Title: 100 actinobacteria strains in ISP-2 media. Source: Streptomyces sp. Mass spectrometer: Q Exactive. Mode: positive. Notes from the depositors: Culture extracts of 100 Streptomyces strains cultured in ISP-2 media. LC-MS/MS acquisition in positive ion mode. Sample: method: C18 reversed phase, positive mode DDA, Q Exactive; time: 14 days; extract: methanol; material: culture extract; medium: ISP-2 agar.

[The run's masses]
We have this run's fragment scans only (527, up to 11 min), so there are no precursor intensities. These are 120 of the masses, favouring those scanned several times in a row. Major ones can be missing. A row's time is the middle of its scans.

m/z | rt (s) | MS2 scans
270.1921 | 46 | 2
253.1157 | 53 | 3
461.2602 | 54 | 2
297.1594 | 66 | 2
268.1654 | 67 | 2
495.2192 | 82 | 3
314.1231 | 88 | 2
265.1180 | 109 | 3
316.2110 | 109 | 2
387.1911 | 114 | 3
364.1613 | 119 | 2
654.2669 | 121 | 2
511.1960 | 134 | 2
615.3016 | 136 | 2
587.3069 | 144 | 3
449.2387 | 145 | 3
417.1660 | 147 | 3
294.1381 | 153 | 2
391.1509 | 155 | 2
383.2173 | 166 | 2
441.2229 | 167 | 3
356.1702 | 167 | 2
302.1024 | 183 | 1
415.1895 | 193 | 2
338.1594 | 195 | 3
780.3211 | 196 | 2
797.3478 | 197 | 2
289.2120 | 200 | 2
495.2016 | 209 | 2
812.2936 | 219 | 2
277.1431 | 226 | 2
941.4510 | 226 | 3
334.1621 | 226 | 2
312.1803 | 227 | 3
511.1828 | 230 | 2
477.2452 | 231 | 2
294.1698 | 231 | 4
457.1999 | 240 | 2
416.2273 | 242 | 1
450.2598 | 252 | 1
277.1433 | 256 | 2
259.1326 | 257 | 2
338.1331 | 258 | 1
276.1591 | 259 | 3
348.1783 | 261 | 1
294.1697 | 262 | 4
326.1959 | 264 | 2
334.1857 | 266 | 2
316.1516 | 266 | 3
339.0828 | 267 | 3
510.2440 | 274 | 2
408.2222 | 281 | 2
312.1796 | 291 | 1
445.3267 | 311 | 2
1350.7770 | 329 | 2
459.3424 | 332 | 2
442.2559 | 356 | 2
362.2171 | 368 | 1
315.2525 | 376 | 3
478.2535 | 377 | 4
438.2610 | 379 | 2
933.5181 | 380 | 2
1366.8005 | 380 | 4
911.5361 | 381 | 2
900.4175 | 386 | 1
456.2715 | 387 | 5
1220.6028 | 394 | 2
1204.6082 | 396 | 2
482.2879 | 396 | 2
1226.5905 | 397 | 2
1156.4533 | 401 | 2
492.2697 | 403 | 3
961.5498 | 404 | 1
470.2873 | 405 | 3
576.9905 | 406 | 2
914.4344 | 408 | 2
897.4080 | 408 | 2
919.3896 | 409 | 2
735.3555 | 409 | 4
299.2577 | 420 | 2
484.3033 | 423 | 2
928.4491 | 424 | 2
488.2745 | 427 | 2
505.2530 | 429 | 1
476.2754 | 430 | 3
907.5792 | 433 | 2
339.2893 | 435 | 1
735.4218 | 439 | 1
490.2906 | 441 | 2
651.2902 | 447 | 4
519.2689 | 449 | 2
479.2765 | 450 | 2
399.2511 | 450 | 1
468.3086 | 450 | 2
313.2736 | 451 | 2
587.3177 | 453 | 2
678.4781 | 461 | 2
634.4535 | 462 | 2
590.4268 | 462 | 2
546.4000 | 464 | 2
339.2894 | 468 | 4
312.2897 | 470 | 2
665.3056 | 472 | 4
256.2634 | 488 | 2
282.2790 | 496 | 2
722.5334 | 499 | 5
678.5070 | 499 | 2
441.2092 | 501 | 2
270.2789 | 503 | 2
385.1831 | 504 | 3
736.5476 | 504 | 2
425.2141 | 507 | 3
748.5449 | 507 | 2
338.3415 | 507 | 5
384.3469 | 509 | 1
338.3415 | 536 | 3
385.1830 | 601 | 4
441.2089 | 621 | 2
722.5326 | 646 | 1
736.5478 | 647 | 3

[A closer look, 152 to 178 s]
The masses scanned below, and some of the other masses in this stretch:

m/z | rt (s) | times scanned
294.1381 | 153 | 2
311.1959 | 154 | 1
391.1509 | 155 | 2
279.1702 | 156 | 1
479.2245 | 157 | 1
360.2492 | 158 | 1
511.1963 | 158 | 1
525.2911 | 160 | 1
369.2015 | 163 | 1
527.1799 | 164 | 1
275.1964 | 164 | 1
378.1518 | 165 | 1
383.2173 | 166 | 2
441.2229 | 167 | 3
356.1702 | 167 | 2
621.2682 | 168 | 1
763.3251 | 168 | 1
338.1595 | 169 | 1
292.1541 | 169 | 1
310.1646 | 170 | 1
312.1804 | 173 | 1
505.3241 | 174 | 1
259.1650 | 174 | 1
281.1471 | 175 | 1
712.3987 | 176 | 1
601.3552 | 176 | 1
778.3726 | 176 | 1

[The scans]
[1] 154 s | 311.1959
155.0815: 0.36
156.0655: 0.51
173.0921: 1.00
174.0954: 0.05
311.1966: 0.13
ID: Likely formula C16H26N2O4 ([M+H]+, ion C16H27N2O4+).
Peak assignments:
- 311.1966 = C16H27N2O4+ (precursor)
- 173.0921 = C7H13N2O3+
- 156.0655 = C7H10NO3+
- 155.0815 = C7H11N2O2+

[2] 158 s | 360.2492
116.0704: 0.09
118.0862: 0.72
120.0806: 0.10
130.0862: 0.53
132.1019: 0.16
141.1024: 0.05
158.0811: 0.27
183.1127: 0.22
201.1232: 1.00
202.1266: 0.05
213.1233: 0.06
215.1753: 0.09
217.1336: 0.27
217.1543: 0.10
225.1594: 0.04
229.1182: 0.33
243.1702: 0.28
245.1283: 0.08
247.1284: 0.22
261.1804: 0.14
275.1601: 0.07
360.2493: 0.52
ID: Likely formula C17H33N3O5 ([M+H]+, ion C17H34N3O5+).
Peak assignments:
- 360.2493 = C17H34N3O5+ (precursor)
- 275.1601 = C12H23N2O5+
- 261.1804 = C12H25N2O4+
- 247.1284 = C10H19N2O5+
- 243.1702 = C12H23N2O3+
- 229.1182 = C10H17N2O4+
- 225.1594 = C12H21N2O2+
- 217.1543 = C10H21N2O3+
- 215.1753 = C11H23N2O2+
- 213.1233 = C10H17N2O3+
- 201.1232 = C9H17N2O3+
- 183.1127 = C9H15N2O2+
- 158.0811 = C7H12NO3+
- 141.1024 = C7H13N2O+
- 132.1019 = C6H14NO2+
- 130.0862 = C6H12NO2+
- 120.0806 = C8H10N+
- 118.0862 = C5H12NO2+
- 116.0704 = C5H10NO2+

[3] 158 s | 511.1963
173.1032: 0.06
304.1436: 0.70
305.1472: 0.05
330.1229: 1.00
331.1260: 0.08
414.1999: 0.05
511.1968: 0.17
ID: No annotation.

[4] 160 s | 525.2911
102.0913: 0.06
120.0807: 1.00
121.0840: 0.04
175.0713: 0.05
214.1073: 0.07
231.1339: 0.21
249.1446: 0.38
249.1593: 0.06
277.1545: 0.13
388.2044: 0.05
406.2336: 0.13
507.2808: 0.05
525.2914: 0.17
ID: Likely formula C25H40N4O8 ([M+H]+, ion C25H41N4O8+).
Peak assignments:
- 525.2914 = C25H41N4O8+ (precursor)
- 507.2808 = C25H39N4O7+
- 406.2336 = C21H32N3O5+
- 277.1545 = C15H21N2O3+
- 249.1593 = C14H21N2O2+
- 249.1446 = C10H21N2O5+
- 231.1339 = C10H19N2O4+
- 214.1073 = C10H16NO4+
- 175.0713 = C6H11N2O4+
- 120.0807 = C8H10N+
- 102.0913 = C5H12NO+

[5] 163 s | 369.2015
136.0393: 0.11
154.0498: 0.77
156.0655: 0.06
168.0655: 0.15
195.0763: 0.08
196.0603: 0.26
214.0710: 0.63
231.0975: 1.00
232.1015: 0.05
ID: Candidate ion formulas, none certain: C18H29N2O6+ 0.35.

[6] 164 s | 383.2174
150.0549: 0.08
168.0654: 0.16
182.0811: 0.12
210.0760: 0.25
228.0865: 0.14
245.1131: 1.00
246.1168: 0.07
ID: Tentative composition C19H31N2O6+.
Peak assignments:
- 245.1131 = C10H17N2O5+
- 228.0865 = C10H14NO5+
- 210.0760 = C10H12NO4+
- 182.0811 = C9H12NO3+
- 168.0654 = C8H10NO3+
- 150.0549 = C8H8NO2+

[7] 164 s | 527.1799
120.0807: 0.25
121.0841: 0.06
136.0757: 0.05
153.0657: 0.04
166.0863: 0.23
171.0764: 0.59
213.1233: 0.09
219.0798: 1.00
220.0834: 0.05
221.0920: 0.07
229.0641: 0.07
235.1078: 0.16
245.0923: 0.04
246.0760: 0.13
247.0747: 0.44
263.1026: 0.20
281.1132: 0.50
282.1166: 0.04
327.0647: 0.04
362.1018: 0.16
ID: Likely formula C22H30N4O9S ([M+H]+, ion C22H31N4O9S+).
Peak assignments:
- 327.0647 = C13H15N2O6S+
- 281.1132 = C13H17N2O5+
- 263.1026 = C13H15N2O4+
- 235.1078 = C12H15N2O3+
- 221.0920 = C11H13N2O3+
- 213.1233 = C10H17N2O3+
- 171.0764 = C7H11N2O3+
- 166.0863 = C9H12NO2+
- 153.0657 = C7H9N2O2+
- 136.0757 = C8H10NO+
- 120.0807 = C8H10N+
Structure candidates for C22H30N4O9S [M+H]+, most likely first:
- CSCCC(NC(=O)C(N)CC(=O)O)C(=O)NC(CC(=O)O)C(=O)NC(Cc1ccccc1)C(=O)O (in silico): 0.08
- CSCCC(N)C(=O)NC(CC(=O)O)C(=O)NC(CC(=O)O)C(=O)NC(Cc1ccccc1)C(=O)O (in silico): 0.06
- not listed: 0.86

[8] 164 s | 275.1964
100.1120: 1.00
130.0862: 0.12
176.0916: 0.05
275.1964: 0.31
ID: Likely formula C13H26N2O4 ([M+H]+, ion C13H27N2O4+).
Peak assignments:
- 275.1964 = C13H27N2O4+ (precursor)
- 176.0916 = C7H14NO4+
- 130.0862 = C6H12NO2+
- 100.1120 = C6H14N+
Structure candidates for C13H26N2O4 [M+H]+, most likely first:
- valinoctin A, CCCCCC(N)C(O)C(=O)NC(C(=O)O)C(C)C: 0.28
- CC(C)CCC(N)C(O)C(=O)NC(C(=O)O)C(C)C: 0.04
- not listed: 0.68

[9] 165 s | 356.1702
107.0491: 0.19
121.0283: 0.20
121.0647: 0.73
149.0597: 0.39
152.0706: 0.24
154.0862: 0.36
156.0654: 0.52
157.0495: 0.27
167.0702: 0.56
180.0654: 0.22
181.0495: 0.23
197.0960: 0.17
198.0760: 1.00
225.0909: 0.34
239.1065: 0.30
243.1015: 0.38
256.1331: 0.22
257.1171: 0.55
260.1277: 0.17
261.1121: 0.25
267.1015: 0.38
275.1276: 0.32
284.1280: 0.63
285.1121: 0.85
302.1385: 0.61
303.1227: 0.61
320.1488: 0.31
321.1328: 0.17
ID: Ion formula C17H26NO7+; adduct and structure open.
Peak assignments:
- 321.1328 = C17H21O6+
- 320.1488 = C17H22NO5+
- 303.1227 = C17H19O5+
- 302.1385 = C17H20NO4+
- 285.1121 = C17H17O4+
- 284.1280 = C17H18NO3+
- 275.1276 = C16H19O4+
- 267.1015 = C17H15O3+
- 261.1121 = C15H17O4+
- 260.1277 = C15H18NO3+
- 257.1171 = C16H17O3+
- 256.1331 = C16H18NO2+
- 243.1015 = C15H15O3+
- 239.1065 = C16H15O2+
- 225.0909 = C15H13O2+
- 198.0760 = C9H12NO4+
- 197.0960 = C14H13O+
- 181.0495 = C9H9O4+
- 180.0654 = C9H10NO3+
- 167.0702 = C9H11O3+
- 157.0495 = C7H9O4+
- 156.0654 = C7H10NO3+
- 154.0862 = C8H12NO2+
- 152.0706 = C8H10NO2+
- 149.0597 = C9H9O2+
- 121.0647 = C8H9O+
- 121.0283 = C7H5O2+
- 107.0491 = C7H7O+

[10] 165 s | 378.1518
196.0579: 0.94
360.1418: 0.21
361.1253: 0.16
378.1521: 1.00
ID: Likely formula C17H25NO7 ([M+Na]+, ion C17H25NNaO7+).
Peak assignments:
- 378.1521 = C17H25NNaO7+ (precursor)
- 361.1253 = C17H22NaO7+
- 360.1418 = C17H23NNaO6+
- 196.0579 = C7H11NNaO4+

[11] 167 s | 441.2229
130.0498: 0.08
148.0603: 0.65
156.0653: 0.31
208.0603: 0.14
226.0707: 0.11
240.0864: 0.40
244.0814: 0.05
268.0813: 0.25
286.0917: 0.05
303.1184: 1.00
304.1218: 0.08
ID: Tentative composition C21H33N2O8+.
Peak assignments:
- 303.1184 = C12H19N2O7+
- 286.0917 = C12H16NO7+
- 268.0813 = C12H14NO6+
- 244.0814 = C10H14NO6+
- 240.0864 = C11H14NO5+
- 226.0707 = C10H12NO5+
- 208.0603 = C10H10NO4+
- 156.0653 = C7H10NO3+
- 148.0603 = C5H10NO4+
- 130.0498 = C5H8NO3+

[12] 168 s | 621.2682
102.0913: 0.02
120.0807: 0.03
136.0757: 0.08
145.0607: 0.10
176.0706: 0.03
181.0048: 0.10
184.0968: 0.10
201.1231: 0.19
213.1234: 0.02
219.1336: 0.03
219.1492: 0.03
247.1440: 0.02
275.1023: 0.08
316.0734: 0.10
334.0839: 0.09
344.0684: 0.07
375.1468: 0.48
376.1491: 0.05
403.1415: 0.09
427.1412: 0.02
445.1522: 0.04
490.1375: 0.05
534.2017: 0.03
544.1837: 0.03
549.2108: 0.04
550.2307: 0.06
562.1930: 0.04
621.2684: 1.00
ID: By mass alone: 145.0607 C5H9N2O3+, 136.0757 C8H10NO+, 120.0807 C8H10N+. Often a marker: 136.0757 (tyrosine immonium); isomers are possible.

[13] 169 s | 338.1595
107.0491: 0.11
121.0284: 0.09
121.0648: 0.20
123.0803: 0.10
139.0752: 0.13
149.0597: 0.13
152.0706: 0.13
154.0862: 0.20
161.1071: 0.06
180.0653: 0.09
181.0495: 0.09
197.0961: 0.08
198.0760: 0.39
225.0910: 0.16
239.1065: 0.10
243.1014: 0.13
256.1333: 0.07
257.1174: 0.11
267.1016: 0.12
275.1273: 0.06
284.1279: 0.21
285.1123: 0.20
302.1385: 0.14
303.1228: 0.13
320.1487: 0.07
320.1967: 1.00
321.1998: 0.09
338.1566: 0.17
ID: Ion formula C17H24NO6+; adduct and structure open.
Peak assignments:
- 338.1566 = C17H24NO6+ (precursor)
- 320.1487 = C17H22NO5+
- 303.1228 = C17H19O5+
- 302.1385 = C17H20NO4+
- 285.1123 = C17H17O4+
- 284.1279 = C17H18NO3+
- 275.1273 = C16H19O4+
- 267.1016 = C17H15O3+
- 257.1174 = C16H17O3+
- 256.1333 = C16H18NO2+
- 243.1014 = C15H15O3+
- 239.1065 = C16H15O2+
- 225.0910 = C15H13O2+
- 198.0760 = C9H12NO4+
- 197.0961 = C14H13O+
- 181.0495 = C9H9O4+
- 180.0653 = C9H10NO3+
- 154.0862 = C8H12NO2+
- 152.0706 = C8H10NO2+
- 149.0597 = C9H9O2+
- 139.0752 = C8H11O2+
- 121.0648 = C8H9O+
- 121.0284 = C7H5O2+
- 107.0491 = C7H7O+

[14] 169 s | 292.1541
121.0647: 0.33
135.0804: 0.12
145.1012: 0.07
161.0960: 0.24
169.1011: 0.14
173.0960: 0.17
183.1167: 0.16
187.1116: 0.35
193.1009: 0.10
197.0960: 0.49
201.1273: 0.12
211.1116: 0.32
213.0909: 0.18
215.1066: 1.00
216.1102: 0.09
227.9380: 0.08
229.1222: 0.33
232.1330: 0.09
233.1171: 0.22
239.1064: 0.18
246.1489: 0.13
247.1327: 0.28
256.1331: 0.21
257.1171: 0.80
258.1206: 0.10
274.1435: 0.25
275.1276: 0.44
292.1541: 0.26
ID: Ion formula C16H22NO4+; adduct and structure open.
Peak assignments:
- 292.1541 = C16H22NO4+ (precursor)
- 275.1276 = C16H19O4+
- 274.1435 = C16H20NO3+
- 257.1171 = C16H17O3+
- 256.1331 = C16H18NO2+
- 247.1327 = C15H19O3+
- 246.1489 = C15H20NO2+
- 239.1064 = C16H15O2+
- 233.1171 = C14H17O3+
- 232.1330 = C14H18NO2+
- 229.1222 = C15H17O2+
- 215.1066 = C14H15O2+
- 213.0909 = C14H13O2+
- 211.1116 = C15H15O+
- 201.1273 = C14H17O+
- 197.0960 = C14H13O+
- 193.1009 = C15H13+
- 187.1116 = C13H15O+
- 183.1167 = C14H15+
- 173.0960 = C12H13O+
- 169.1011 = C13H13+
- 161.0960 = C11H13O+
- 145.1012 = C11H13+
- 135.0804 = C9H11O+
- 121.0647 = C8H9O+

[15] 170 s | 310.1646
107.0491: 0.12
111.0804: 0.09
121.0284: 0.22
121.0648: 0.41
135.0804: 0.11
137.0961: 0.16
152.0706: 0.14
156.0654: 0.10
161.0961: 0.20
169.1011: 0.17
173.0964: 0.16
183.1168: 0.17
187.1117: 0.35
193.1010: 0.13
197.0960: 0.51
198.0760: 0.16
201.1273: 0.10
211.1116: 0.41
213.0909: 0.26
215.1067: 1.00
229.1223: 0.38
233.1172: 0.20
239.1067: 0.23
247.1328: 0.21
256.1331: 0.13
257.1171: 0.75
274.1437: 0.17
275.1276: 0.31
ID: Ion formula C16H24NO5+; adduct and structure open.
Peak assignments:
- 275.1276 = C16H19O4+
- 274.1437 = C16H20NO3+
- 257.1171 = C16H17O3+
- 256.1331 = C16H18NO2+
- 247.1328 = C15H19O3+
- 239.1067 = C16H15O2+
- 233.1172 = C14H17O3+
- 229.1223 = C15H17O2+
- 215.1067 = C14H15O2+
- 213.0909 = C14H13O2+
- 211.1116 = C15H15O+
- 201.1273 = C14H17O+
- 198.0760 = C9H12NO4+
- 197.0960 = C14H13O+
- 193.1010 = C15H13+
- 187.1117 = C13H15O+
- 183.1168 = C14H15+
- 173.0964 = C12H13O+
- 169.1011 = C13H13+
- 161.0961 = C11H13O+
- 156.0654 = C7H10NO3+
- 152.0706 = C8H10NO2+
- 137.0961 = C9H13O+
- 135.0804 = C9H11O+
- 121.0648 = C8H9O+
- 121.0284 = C7H5O2+
- 111.0804 = C7H11O+
- 107.0491 = C7H7O+

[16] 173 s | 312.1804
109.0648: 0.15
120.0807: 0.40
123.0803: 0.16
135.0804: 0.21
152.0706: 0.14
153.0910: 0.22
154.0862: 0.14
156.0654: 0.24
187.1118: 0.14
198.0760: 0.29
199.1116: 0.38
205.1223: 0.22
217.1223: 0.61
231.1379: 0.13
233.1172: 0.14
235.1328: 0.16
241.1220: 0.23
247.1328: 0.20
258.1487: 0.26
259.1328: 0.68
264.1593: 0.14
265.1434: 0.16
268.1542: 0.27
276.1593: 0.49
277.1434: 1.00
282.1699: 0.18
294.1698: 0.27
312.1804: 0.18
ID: Ion formula C16H26NO5+; adduct and structure open.
Peak assignments:
- 312.1804 = C16H26NO5+ (precursor)
- 294.1698 = C16H24NO4+
- 282.1699 = C15H24NO4+
- 277.1434 = C16H21O4+
- 276.1593 = C16H22NO3+
- 268.1542 = C14H22NO4+
- 265.1434 = C15H21O4+
- 264.1593 = C15H22NO3+
- 259.1328 = C16H19O3+
- 258.1487 = C16H20NO2+
- 247.1328 = C15H19O3+
- 241.1220 = C16H17O2+
- 235.1328 = C14H19O3+
- 233.1172 = C14H17O3+
- 231.1379 = C15H19O2+
- 217.1223 = C14H17O2+
- 205.1223 = C13H17O2+
- 199.1116 = C14H15O+
- 198.0760 = C9H12NO4+
- 187.1118 = C13H15O+
- 156.0654 = C7H10NO3+
- 154.0862 = C8H12NO2+
- 153.0910 = C9H13O2+
- 152.0706 = C8H10NO2+
- 135.0804 = C9H11O+
- 120.0807 = C8H10N+
- 109.0648 = C7H9O+

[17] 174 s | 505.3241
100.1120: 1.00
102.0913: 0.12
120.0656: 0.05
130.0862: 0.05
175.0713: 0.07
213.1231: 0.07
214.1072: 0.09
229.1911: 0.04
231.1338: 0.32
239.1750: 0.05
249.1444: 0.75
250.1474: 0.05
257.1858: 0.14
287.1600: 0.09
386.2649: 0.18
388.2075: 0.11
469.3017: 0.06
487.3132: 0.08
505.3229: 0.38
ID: Candidate ion formulas, none certain: C26H46N2NaO6+ 0.21. By mass alone: 100.1120 C6H14N+.

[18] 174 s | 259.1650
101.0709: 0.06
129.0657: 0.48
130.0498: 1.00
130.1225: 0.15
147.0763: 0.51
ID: [M+H]+ of C12H22N2O4; a weak lead is 4-methylhexanoylglutamine, CCC(C)CCC(=O)NC(CCC(N)=O)C(=O)O or something close to it.
Peak assignments:
- 147.0763 = C5H11N2O3+
- 130.1225 = C7H16NO+
- 130.0498 = C5H8NO3+
- 129.0657 = C5H9N2O2+
- 101.0709 = C4H9N2O+

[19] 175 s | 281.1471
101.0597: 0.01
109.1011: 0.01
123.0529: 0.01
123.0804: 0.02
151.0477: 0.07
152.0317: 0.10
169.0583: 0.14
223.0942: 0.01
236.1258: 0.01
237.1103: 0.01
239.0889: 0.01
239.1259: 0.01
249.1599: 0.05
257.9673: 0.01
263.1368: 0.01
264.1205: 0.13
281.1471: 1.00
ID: Appears at about the same time as scan 18, and the two masses fit one molecule, C12H22N2O4, as [M+H]+ there and [M+Na]+ here. [M+Na]+ of C12H22N2O4; probably Gln-C7:0, CCCCCCC(=O)NC(CCC(N)=O)C(=O)O or a near isomer. Class: Carboxylic acids and derivatives.
Peak assignments:
- 281.1471 = C12H22N2NaO4+ (precursor)
- 264.1205 = C12H19NNaO4+
- 263.1368 = C12H20N2NaO3+
- 239.1259 = C11H20NaO4+
- 237.1103 = C11H18NaO4+
- 236.1258 = C11H19NNaO3+
- 223.0942 = C10H16NaO4+
- 169.0583 = C5H10N2NaO3+
- 152.0317 = C5H7NNaO3+
- 151.0477 = C5H8N2NaO2+
- 123.0529 = C4H8N2NaO+
- 109.1011 = C8H13+
- 101.0597 = C5H9O2+
Structure candidates for C12H22N2O4 [M+Na]+, most likely first:
- Gln-C7:0, CCCCCCC(=O)NC(CCC(N)=O)C(=O)O: 0.36
- not listed: 0.64

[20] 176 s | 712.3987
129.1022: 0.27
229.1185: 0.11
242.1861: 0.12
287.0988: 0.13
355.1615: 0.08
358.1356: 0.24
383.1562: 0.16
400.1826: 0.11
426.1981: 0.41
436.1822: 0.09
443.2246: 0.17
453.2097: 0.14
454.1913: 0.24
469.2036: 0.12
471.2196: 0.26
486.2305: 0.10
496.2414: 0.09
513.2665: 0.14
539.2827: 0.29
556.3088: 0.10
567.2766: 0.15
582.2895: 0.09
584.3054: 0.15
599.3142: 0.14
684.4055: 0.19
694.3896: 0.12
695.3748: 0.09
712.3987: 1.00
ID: Candidate ion formulas, none certain: C35H58N3O12+ 0.20; C39H58N3O7S+ 0.10. Neutral losses: NH3 to 695.3748, H2O to 694.3896, CO to 684.4055.

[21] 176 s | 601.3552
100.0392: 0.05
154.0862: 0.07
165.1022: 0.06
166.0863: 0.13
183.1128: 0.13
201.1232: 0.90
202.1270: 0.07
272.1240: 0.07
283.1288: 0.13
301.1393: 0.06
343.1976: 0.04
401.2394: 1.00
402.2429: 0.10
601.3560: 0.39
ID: Putatively deferrioxamine E (C27H48N6O9, [M+H]+): O=C1CCC(=O)N(O)CCCCCNC(=O)CCC(=O)N(O)CCCCCNC(=O)CCC(=O)N(O)CCCCCN1.
Peak assignments:
- 601.3560 = C27H49N6O9+ (precursor)
- 401.2394 = C18H33N4O6+
- 201.1232 = C9H17N2O3+
- 183.1128 = C9H15N2O2+
- 166.0863 = C9H12NO2+
- 165.1022 = C9H13N2O+
- 154.0862 = C8H12NO2+
- 100.0392 = C4H6NO2+

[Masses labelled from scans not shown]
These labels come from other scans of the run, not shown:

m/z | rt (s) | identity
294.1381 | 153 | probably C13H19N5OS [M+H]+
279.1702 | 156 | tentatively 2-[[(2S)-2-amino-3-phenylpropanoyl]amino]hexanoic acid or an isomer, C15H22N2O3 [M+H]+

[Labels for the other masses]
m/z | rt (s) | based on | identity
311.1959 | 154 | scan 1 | probably C16H26N2O4 [M+H]+
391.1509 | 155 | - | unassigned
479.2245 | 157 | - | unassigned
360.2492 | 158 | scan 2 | probably C17H33N3O5 [M+H]+
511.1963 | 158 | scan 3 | unassigned
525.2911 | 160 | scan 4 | probably C25H40N4O8 [M+H]+
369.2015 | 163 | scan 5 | unassigned
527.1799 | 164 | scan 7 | probably C22H30N4O9S [M+H]+
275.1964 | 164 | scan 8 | probably C13H26N2O4 [M+H]+
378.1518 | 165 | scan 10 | probably C17H25NO7 [M+Na]+
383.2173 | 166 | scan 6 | tentatively C19H31N2O6+
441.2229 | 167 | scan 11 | tentatively C21H33N2O8+
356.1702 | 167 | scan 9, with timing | probably [M+H]+ of the molecule that gives 378.1518 (C17H25NO7)
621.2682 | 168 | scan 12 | unassigned
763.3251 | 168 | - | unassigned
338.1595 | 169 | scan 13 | C17H24NO6+
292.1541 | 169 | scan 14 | C16H22NO4+
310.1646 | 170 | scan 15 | C16H24NO5+
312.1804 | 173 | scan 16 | C16H26NO5+
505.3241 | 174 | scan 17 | unassigned
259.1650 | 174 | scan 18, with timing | tentatively 4-methylhexanoylglutamine or an isomer, C12H22N2O4 [M+H]+, though it may just be [M+H]+ of the molecule that gives 281.1471 (likely Gln-C7:0 or an isomer)
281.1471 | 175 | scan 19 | likely Gln-C7:0 or an isomer, C12H22N2O4 [M+Na]+
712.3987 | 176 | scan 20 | unassigned
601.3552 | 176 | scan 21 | putatively deferrioxamine E, C27H48N6O9 [M+H]+
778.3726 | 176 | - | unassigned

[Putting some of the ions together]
- At 165 s, 2 masses probably come from one molecule, C17H25NO7: 378.1518 [M+Na]+ and 356.1702 [M+H]+.